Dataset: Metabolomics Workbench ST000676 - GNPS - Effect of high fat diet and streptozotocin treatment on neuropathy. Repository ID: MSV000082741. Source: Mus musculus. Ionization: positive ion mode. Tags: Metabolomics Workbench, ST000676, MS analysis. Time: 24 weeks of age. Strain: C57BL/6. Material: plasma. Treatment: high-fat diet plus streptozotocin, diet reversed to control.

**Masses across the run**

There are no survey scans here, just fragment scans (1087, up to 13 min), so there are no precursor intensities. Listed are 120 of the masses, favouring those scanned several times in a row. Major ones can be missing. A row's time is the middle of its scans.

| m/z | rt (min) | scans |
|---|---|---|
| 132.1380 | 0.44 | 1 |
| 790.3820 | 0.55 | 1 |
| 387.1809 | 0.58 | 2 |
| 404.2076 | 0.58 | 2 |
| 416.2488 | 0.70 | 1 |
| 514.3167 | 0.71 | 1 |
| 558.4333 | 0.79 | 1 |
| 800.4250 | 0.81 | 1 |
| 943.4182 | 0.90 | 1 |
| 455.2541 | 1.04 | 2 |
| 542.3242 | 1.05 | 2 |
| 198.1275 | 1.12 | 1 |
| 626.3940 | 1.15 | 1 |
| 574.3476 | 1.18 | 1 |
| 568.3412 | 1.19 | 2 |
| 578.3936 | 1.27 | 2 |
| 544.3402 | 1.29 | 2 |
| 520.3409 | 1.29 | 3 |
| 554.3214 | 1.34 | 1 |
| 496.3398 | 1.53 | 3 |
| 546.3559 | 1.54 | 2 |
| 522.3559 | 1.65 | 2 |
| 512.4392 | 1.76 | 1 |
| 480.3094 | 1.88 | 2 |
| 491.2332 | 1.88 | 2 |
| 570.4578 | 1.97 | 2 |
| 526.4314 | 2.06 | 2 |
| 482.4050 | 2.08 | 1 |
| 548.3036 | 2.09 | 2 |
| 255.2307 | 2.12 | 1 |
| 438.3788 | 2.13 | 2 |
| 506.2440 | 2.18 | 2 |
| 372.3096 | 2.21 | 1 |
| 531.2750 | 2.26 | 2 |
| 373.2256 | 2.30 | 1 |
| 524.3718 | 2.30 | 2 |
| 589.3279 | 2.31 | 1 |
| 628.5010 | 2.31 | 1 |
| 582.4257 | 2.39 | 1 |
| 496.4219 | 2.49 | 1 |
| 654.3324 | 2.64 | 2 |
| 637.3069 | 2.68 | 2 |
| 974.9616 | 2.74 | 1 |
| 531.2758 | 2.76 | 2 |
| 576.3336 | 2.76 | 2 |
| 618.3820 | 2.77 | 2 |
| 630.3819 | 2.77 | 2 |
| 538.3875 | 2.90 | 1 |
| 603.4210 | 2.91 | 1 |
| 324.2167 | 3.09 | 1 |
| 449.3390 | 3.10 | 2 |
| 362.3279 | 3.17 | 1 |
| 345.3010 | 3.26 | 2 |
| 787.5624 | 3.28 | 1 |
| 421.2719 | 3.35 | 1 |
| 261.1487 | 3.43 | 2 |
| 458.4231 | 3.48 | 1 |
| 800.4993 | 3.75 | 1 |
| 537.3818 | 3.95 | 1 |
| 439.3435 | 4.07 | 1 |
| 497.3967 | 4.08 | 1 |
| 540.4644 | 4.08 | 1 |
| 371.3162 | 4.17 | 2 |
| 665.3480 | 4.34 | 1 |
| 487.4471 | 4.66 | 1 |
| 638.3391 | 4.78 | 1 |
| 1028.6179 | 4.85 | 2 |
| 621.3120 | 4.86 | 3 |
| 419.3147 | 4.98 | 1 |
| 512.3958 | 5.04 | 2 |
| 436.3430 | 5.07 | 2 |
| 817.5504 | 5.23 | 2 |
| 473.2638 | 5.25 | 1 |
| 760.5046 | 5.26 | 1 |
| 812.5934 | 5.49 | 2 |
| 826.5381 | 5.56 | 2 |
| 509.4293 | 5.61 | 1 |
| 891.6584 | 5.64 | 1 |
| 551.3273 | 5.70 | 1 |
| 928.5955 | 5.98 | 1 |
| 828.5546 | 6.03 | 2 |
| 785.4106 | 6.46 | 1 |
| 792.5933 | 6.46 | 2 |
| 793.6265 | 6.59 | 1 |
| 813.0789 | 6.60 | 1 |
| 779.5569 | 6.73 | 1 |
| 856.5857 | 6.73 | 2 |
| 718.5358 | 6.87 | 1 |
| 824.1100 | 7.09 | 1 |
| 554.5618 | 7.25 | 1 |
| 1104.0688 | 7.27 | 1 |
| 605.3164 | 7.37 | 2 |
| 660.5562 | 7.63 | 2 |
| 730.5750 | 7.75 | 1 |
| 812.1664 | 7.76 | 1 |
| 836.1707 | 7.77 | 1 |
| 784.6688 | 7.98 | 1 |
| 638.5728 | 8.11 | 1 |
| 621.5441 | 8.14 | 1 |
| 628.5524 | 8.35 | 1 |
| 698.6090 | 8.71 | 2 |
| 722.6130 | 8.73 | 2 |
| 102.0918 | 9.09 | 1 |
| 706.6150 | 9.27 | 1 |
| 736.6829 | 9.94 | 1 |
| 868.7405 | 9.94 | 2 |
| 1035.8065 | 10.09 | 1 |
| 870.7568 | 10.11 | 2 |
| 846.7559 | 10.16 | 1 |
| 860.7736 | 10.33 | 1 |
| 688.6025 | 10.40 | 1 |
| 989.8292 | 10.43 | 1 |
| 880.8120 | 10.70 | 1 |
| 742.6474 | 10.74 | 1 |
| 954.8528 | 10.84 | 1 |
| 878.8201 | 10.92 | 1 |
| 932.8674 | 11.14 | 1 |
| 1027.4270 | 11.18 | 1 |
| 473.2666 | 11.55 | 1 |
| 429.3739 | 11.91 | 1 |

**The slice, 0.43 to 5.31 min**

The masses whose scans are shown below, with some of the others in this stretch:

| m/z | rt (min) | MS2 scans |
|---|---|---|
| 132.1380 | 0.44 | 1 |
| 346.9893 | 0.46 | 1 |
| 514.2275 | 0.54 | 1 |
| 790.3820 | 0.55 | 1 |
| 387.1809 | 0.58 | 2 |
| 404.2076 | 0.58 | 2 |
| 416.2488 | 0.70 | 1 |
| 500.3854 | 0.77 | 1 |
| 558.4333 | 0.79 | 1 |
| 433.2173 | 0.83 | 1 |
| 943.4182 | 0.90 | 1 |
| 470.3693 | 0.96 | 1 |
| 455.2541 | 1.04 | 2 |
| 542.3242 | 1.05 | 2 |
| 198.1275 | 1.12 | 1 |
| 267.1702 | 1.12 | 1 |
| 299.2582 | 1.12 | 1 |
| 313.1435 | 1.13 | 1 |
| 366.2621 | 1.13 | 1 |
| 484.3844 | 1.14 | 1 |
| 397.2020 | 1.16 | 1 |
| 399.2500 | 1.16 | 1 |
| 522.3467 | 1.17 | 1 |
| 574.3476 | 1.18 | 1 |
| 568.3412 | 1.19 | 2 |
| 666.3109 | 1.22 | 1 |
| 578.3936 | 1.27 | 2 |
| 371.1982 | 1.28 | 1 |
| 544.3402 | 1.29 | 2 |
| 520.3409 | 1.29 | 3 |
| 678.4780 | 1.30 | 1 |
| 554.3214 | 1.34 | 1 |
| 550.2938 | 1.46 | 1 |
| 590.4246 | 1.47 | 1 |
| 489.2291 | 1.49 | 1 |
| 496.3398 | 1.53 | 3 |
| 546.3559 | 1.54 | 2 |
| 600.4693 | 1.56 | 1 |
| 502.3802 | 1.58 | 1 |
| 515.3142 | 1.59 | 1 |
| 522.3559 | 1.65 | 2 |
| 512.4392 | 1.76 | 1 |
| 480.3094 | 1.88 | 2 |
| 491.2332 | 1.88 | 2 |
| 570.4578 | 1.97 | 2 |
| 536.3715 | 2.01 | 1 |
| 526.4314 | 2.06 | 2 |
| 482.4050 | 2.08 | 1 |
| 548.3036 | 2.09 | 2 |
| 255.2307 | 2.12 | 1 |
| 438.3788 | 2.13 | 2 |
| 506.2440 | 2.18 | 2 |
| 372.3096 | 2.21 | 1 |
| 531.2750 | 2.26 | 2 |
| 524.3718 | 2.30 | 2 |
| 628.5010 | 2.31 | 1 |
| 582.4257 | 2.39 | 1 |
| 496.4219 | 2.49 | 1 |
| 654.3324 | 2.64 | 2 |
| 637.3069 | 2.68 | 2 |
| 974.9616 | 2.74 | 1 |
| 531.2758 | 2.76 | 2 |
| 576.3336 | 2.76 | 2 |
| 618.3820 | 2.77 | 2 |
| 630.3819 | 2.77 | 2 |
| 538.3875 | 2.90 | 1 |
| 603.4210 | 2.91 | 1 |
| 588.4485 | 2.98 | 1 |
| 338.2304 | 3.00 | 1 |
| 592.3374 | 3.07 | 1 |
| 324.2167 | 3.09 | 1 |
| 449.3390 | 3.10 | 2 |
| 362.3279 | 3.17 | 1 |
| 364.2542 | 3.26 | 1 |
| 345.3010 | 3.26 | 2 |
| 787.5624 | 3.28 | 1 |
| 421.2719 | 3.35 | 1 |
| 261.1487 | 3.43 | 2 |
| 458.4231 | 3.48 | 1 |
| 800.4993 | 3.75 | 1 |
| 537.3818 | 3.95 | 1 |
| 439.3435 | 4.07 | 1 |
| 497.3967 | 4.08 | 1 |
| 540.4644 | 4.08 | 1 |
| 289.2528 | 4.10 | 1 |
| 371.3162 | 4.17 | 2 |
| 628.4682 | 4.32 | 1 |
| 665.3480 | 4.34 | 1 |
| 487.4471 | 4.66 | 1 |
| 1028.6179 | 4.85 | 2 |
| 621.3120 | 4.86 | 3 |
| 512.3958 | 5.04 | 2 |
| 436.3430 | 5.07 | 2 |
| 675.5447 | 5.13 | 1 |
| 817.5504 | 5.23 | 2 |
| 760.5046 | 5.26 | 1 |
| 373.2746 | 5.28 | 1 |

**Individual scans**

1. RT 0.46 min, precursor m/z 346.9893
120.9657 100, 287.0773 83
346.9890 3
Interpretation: Likely inorganic or metal-containing ion. This scan alone may not settle the call. (p = 0.75)

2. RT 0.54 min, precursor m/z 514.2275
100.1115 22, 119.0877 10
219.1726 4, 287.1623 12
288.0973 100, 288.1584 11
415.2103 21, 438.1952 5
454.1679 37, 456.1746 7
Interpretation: By mass alone: 100.1115 C6H14N+. Candidate ion formulas, none certain: C28H36NO6S+ 0.20. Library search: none.

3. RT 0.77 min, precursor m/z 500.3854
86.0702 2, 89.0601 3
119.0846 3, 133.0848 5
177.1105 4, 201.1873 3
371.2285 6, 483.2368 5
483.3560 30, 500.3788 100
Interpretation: Losses from the precursor: NH3 to 483.3560. By mass alone: 89.0601 C4H9O2+, 86.0702 C3H8N3+. No confident formula. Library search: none.

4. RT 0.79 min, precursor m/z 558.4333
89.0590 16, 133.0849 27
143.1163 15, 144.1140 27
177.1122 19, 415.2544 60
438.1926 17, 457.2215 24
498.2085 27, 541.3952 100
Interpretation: By mass alone: 89.0590 C4H9O2+. No confident formula. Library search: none.

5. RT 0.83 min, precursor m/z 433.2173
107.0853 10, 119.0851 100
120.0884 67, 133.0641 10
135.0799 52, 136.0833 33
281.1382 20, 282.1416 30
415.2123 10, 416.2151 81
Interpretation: By mass alone: 119.0851 C9H11+, 107.0853 C8H11+. Candidate ion formulas, none certain: C23H33N2O4S+ 0.09. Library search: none.

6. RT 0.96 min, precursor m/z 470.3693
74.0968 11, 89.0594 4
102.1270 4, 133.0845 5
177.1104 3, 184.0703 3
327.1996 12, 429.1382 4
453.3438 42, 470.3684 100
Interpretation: Ion formula C23H52NO8+; adduct and structure open. (p = 0.98).
Peak assignments: 89.0594 C4H9O2+; 133.0845 C6H13O3+; 177.1104 C8H17O4+; 327.1996 C14H31O8+; 453.3438 C23H49O8+ (NH3 lost); 470.3684 C23H52NO8+ (precursor)

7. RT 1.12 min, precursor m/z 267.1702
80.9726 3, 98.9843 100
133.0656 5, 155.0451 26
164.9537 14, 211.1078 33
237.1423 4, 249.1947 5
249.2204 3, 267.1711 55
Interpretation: Likely Tributyl phosphate, CCCCOP(=O)(OCCCC)OCCCC (C12H27O4P, [M+H]+). (p = 0.76). Likely class: Organic phosphoric acids and derivatives.
Peak assignments: 98.9843 H4O4P+; 155.0451 C4H12O4P+; 211.1078 C8H20O4P+ (*OP(=O)(OCCCC)OCCCC); 267.1711 C12H28O4P+ (precursor)
Structure candidates for C12H27O4P [M+H]+, most likely first: Tributyl phosphate, CCCCOP(=O)(OCCCC)OCCCC (0.76); Triisobutyl phosphate, CC(C)COP(=O)(OCC(C)C)OCC(C)C (0.06); none of these (0.18)

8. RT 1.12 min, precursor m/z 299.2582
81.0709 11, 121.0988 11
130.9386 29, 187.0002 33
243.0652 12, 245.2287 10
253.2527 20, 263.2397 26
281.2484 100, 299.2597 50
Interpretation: C18H35O3+; most likely C18H34O3 as [M+H]+. No structure assigned. This scan alone may not settle the call. (p = 0.77).
Peak assignments: 81.0709 C6H9+; 253.2527 C17H33O+ (CH2O2 lost); 281.2484 C18H33O2+ (H2O lost); 299.2597 C18H35O3+ (precursor)
Structure candidates for C18H34O3 [M+H]+, most likely first: 10-Oxooctadecanoic acid, CCCCCCCCC(=O)CCCCCCCCC(=O)O (0.12); 12-Oxooctadecanoic acid, CCCCCCC(=O)CCCCCCCCCCC(=O)O (0.06); 4-Oxooctadecanoic acid, CCCCCCCCCCCCCCC(=O)CCC(=O)O (0.03); none of these (0.79)

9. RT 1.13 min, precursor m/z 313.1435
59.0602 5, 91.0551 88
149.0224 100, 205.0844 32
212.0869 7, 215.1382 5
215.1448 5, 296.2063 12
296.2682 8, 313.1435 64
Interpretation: By mass alone: 91.0551 C7H7+, 59.0602 C2H7N2+. No confident formula. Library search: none.

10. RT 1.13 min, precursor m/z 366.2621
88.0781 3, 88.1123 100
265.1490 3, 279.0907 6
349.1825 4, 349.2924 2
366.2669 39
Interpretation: Best ion formula, uncertain: C19H37NNaO4+. This ion alone may not settle the call. (p = 0.78).
Peak assignments: 88.1123 C5H14N+

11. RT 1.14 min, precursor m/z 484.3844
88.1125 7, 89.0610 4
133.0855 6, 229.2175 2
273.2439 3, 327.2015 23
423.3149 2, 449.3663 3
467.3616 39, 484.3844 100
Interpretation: Ion formula C24H54NO8+; adduct and structure open.

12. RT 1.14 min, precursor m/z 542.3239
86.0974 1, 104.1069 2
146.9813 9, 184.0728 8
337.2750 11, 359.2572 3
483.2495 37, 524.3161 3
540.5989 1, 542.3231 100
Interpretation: C26H50NNaO7P+; most likely C26H50NO7P as [M+Na]+. No structure assigned. (p = 0.95). Likely class: Glycerophospholipids.
Peak assignments: 104.1069 C5H14NO+; 146.9813 C2H5NaO4P+; 483.2495 C23H41NaO7P+ (C3H9N lost); 542.3231 C26H50NNaO7P+ (precursor)

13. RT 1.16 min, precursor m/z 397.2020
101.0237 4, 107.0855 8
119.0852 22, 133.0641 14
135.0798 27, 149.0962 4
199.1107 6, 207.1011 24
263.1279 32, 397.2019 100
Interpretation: Best ion formula, uncertain: C24H29O5+. (p = 0.58).
Peak assignments: 101.0237 C4H5O3+; 107.0855 C8H11+; 119.0852 C9H11+; 133.0641 C9H9O+; 135.0798 C9H11O+; 149.0962 C10H13O+; 199.1107 C14H15O+; 207.1011 C12H15O3+; 263.1279 C15H19O4+; 397.2019 C24H29O5+ (precursor)
Structure candidates for C24H30O6 [M+H-H2O]+, most likely first: Dimethyldibenzylidene sorbitol, Cc1ccc(C2OC3COC(c4ccc(C)c(C)c4)OC3C(C(O)CO)O2)cc1C (0.10); Cc1cc(C)cc(C2OC3COC(c4cc(C)cc(C)c4)OC3C(C(O)CO)O2)c1 (0.03); none of these (0.87)

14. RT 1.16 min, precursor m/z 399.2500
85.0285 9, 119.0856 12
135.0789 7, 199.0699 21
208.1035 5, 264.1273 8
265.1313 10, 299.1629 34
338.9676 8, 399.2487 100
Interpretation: [M+H]+ of C18H39O7P; a weak lead is Tri(butoxyethyl)phosphate, CCCCOCCOP(=O)(OCCOCCCC)OCCOCCCC or something close to it. (p = 0.66). Likely class: Organic phosphoric acids and derivatives.
Peak assignments: 85.0285 C4H5O2+; 119.0856 C9H11+; 135.0789 C9H11O+; 299.1629 C12H28O6P+; 399.2487 C18H40O7P+ (precursor)
Structure candidates for C18H39O7P [M+H]+, most likely first: Tri(butoxyethyl)phosphate, CCCCOCCOP(=O)(OCCOCCCC)OCCOCCCC (0.69); tris[1-(2-methylpropoxy)ethyl] phosphate, CC(C)COC(C)OP(=O)(OC(C)OCC(C)C)OC(C)OCC(C)C (0.04); none of these (0.27)

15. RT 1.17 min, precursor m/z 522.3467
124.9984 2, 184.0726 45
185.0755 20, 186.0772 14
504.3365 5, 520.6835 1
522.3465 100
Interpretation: Probably LPC 18:2, C26H50NO7P, as [M+H]+. The selected precursor is its M+2 isotope peak. (p = 0.80)

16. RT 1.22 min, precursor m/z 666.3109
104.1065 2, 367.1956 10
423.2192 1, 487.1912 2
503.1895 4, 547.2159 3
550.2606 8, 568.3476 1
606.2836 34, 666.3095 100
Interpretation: Losses from the precursor: C2H4O2 to 606.2836. By mass alone: 104.1065 C5H14NO+. No confident formula. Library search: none.

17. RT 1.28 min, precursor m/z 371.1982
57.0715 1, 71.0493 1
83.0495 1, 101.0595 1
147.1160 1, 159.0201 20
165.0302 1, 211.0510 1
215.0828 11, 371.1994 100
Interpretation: Likely metal adduct ion. (p = 0.51)

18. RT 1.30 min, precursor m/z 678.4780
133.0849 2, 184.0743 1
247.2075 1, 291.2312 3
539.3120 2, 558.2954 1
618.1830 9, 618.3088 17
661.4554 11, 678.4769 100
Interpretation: Best ion formula, uncertain: C35H68NO11+. This scan alone may not settle the call.

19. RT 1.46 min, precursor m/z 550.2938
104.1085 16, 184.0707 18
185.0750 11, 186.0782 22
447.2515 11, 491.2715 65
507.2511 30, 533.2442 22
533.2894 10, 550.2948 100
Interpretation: Best ion formula, uncertain: C27H46NNaO7P+. This ion alone may not settle the call.

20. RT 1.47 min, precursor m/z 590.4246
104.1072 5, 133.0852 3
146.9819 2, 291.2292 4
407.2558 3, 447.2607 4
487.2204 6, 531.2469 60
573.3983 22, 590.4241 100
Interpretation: Ion formula C31H60NO9+; adduct and structure open.

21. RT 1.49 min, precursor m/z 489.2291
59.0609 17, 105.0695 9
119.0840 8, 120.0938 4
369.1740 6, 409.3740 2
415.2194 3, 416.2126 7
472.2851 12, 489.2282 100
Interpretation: By mass alone: 105.0695 C8H9+, 59.0609 C2H7N2+. No confident formula. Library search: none.

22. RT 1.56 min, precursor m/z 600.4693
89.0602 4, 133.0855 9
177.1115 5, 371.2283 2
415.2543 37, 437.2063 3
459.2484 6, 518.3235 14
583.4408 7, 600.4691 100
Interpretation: [M+NH4]+ of C30H62O10; a weak lead is Polidocanol, CCCCCCCCCCCCOCCOCCOCCOCCOCCOCCOCCOCCOCCO or something close to it. (p = 0.66). Likely class: Organooxygen compounds.
Peak assignments: 89.0602 C4H9O2+; 133.0855 C6H13O3+; 177.1115 C8H17O4+; 371.2283 C16H35O9+; 415.2543 C18H39O10+; 583.4408 C30H63O10+ (NH3 lost); 600.4691 C30H66NO10+ (precursor)

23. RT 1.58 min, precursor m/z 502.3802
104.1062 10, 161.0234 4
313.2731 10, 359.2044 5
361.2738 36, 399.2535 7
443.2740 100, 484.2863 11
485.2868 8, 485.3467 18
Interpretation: Best ion formula, uncertain: C27H52NO7+.

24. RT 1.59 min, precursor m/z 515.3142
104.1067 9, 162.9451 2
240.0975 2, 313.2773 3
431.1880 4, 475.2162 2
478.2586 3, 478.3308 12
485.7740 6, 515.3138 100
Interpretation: By mass alone: 104.1067 C5H14NO+. No confident formula. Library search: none.

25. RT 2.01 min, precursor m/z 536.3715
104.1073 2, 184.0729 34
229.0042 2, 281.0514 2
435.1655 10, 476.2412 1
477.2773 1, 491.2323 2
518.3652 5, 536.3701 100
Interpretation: [M+H]+ of LPC 19:1, C27H54NO7P (rule-based lipid annotation).
Peak assignments: 104.1073 C5H14NO+; 184.0729 C5H15NO4P+; 536.3701 C27H55NO7P+ (precursor)

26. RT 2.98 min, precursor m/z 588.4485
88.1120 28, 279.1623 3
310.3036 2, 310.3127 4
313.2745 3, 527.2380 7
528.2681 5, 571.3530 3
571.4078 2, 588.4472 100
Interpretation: By mass alone: 88.1120 C5H14N+. Candidate ion formulas, none certain: C32H62NO8+ 0.09. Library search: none.

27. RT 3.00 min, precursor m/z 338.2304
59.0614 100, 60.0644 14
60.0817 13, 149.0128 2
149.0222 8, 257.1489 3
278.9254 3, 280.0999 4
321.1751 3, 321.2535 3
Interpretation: By mass alone: 60.0817 C3H10N+, 59.0614 C2H7N2+. Candidate ion formulas, none certain: C14H32N3O6+ 0.11. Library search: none.

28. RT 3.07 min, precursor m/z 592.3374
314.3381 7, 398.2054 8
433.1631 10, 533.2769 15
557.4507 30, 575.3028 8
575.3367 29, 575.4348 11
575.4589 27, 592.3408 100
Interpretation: No confident formula. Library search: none.

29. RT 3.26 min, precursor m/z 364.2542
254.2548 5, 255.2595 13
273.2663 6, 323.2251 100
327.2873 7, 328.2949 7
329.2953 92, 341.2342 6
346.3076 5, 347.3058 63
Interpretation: Best ion formula, uncertain: C22H35O4+. The selected precursor is its M+1 isotope peak.

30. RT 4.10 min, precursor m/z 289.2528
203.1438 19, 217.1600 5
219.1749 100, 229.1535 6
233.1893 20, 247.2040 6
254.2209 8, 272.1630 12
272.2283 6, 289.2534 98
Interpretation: C20H33O+; most likely C20H32O as [M+H]+. No structure assigned. (p = 0.79).
Peak assignments: 203.1438 C14H19O+ (C6H14 lost); 219.1749 C15H23O+ (C5H10 lost); 233.1893 C16H25O+ (C4H8 lost); 247.2040 C17H27O+ (C3H6 lost); 289.2534 C20H33O+ (precursor)

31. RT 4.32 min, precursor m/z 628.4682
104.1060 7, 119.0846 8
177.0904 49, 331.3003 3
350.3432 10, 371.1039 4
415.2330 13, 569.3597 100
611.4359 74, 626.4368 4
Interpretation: Losses from the precursor: NH3 to 611.4359. By mass alone: 104.1060 C5H14NO+. No confident formula. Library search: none.

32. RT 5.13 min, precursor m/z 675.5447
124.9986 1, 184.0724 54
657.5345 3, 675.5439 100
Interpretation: C37H76N2O6P+; most likely C37H75N2O6P as [M+H]+. No structure assigned. (p = 0.98). Likely class: Sphingolipids.
Peak assignments: 184.0724 C5H15NO4P+; 657.5345 C37H74N2O5P+ (H2O lost); 675.5439 C37H76N2O6P+ (precursor)

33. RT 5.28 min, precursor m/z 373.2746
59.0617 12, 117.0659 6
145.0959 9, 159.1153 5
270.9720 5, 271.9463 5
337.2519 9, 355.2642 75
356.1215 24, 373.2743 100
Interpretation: Ion formula C24H37O3+; adduct and structure open. (p = 0.98). Likely class: Steroids and steroid derivatives.
Peak assignments: 159.1153 C12H15+; 337.2519 C24H33O+ (2 H2O lost); 355.2642 C24H35O2+ (H2O lost); 373.2743 C24H37O3+ (precursor)

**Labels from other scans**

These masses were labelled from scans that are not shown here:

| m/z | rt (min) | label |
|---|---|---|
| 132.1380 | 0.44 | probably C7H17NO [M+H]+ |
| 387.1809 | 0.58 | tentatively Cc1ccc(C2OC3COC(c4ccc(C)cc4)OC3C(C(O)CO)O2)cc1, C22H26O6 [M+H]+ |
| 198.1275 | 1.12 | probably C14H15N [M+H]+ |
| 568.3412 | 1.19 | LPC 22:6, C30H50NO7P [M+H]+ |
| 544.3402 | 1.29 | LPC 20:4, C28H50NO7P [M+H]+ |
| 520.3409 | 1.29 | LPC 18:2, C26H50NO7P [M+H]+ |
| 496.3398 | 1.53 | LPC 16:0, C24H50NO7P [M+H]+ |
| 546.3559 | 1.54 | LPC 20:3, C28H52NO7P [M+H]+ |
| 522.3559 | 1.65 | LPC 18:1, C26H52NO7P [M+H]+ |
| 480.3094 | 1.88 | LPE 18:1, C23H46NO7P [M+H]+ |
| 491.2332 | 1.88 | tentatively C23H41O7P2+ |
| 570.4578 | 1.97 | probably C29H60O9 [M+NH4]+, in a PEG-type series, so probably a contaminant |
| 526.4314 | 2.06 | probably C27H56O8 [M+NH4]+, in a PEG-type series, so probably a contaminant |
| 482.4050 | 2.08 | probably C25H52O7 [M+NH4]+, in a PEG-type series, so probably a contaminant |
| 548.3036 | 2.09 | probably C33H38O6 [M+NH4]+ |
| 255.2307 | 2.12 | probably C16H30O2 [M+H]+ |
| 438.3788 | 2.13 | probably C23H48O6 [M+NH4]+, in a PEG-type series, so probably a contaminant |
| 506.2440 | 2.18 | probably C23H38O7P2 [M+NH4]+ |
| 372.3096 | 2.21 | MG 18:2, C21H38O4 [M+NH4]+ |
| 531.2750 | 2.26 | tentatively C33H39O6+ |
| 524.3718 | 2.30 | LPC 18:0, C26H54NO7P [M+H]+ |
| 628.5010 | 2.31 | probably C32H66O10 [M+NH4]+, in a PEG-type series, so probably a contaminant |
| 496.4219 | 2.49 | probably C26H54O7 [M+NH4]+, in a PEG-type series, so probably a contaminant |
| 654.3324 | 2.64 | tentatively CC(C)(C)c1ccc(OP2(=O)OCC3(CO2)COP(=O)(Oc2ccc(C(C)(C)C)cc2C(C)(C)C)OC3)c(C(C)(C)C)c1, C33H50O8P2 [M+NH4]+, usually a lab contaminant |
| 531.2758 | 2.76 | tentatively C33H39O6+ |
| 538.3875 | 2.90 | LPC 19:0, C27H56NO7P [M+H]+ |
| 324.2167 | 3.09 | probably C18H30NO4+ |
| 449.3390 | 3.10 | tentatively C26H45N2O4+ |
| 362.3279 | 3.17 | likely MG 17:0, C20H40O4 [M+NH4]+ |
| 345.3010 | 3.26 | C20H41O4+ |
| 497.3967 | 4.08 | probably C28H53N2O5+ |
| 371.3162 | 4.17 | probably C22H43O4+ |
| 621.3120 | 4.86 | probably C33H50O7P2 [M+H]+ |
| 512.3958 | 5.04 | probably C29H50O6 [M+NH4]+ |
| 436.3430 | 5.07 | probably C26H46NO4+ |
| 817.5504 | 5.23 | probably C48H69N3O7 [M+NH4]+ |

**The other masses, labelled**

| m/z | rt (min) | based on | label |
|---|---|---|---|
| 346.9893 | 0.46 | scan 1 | probably an inorganic or metal-containing ion |
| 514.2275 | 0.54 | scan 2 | not assigned |
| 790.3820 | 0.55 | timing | probably [2M+NH4]+ of the molecule that gives 387.1809 (C22H26O6) |
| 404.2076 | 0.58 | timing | probably [M+NH4]+ of the molecule that gives 387.1809 (C22H26O6) |
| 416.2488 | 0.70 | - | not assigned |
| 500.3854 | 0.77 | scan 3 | not assigned |
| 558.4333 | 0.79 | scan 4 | not assigned |
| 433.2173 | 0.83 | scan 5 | not assigned |
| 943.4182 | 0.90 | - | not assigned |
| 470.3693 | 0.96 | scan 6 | C23H52NO8+ |
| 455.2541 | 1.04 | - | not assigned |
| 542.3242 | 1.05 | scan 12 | probably C26H50NO7P [M+Na]+ |
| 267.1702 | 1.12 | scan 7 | likely Tributyl phosphate, C12H27O4P [M+H]+, usually a lab contaminant |
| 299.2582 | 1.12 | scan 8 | probably C18H34O3 [M+H]+ |
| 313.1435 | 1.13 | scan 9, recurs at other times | not assigned (perhaps background, or a peak's tail) |
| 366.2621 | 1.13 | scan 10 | tentatively C19H37NNaO4+ |
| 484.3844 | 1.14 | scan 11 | probably C24H54NO8+ |
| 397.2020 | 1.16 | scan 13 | tentatively C24H29O5+ |
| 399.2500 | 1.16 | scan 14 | tentatively Tri(butoxyethyl)phosphate or an isomer, C18H39O7P [M+H]+, usually a lab contaminant |
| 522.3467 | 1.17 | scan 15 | perhaps an isotope peak of C26H51NO7P+ |
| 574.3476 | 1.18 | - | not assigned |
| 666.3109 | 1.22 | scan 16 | not assigned |
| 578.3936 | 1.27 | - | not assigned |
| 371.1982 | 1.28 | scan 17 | probably a metal adduct ion |
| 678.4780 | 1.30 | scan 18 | tentatively C35H68NO11+ |
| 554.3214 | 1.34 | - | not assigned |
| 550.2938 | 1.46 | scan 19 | tentatively C27H46NNaO7P+ |
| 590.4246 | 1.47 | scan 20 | probably C31H60NO9+ |
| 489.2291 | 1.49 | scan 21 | not assigned |
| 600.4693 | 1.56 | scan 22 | tentatively Polidocanol or an isomer, C30H62O10 [M+NH4]+, usually a lab contaminant |
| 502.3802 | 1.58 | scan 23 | tentatively C27H52NO7+ |
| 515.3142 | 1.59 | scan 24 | not assigned |
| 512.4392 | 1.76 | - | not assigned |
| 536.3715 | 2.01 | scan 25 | LPC 19:1, C27H54NO7P [M+H]+ |
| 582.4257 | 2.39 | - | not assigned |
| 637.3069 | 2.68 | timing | probably [M+H]+ of the molecule that gives 654.3324 (C33H50O8P2), usually a lab contaminant |
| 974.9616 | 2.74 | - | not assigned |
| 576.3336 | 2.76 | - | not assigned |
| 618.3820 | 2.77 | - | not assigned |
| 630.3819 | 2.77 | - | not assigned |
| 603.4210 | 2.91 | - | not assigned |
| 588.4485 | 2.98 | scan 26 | not assigned |
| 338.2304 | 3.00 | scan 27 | not assigned |
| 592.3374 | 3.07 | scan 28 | not assigned |
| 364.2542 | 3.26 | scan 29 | perhaps an isotope peak of C22H35O4+ |
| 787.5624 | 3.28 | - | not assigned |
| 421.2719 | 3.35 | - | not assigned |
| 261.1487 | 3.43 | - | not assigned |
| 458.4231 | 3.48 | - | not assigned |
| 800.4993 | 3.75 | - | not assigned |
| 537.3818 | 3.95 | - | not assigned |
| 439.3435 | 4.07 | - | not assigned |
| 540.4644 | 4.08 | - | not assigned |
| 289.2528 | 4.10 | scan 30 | probably C20H32O [M+H]+ |
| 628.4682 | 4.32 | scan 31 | not assigned |
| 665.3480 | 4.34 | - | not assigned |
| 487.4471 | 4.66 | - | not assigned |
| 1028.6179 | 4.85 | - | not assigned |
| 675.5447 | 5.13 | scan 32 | probably C37H75N2O6P [M+H]+ |
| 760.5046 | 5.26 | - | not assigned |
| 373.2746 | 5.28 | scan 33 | C24H37O3+ |

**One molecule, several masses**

- At 0.58 min, 3 masses probably come from one molecule, tentatively Cc1ccc(C2OC3COC(c4ccc(C)cc4)OC3C(C(O)CO)O2)cc1 (C22H26O6): 387.1809 [M+H]+, 404.2076 [M+NH4]+ and 790.3820 [2M+NH4]+.
- At 2.64 min, 2 masses probably come from one molecule, tentatively CC(C)(C)c1ccc(OP2(=O)OCC3(CO2)COP(=O)(Oc2ccc(C(C)(C)C)cc2C(C)(C)C)OC3)c(C(C)(C)C)c1 (C33H50O8P2), usually a lab contaminant: 654.3324 [M+NH4]+ and 637.3069 [M+H]+.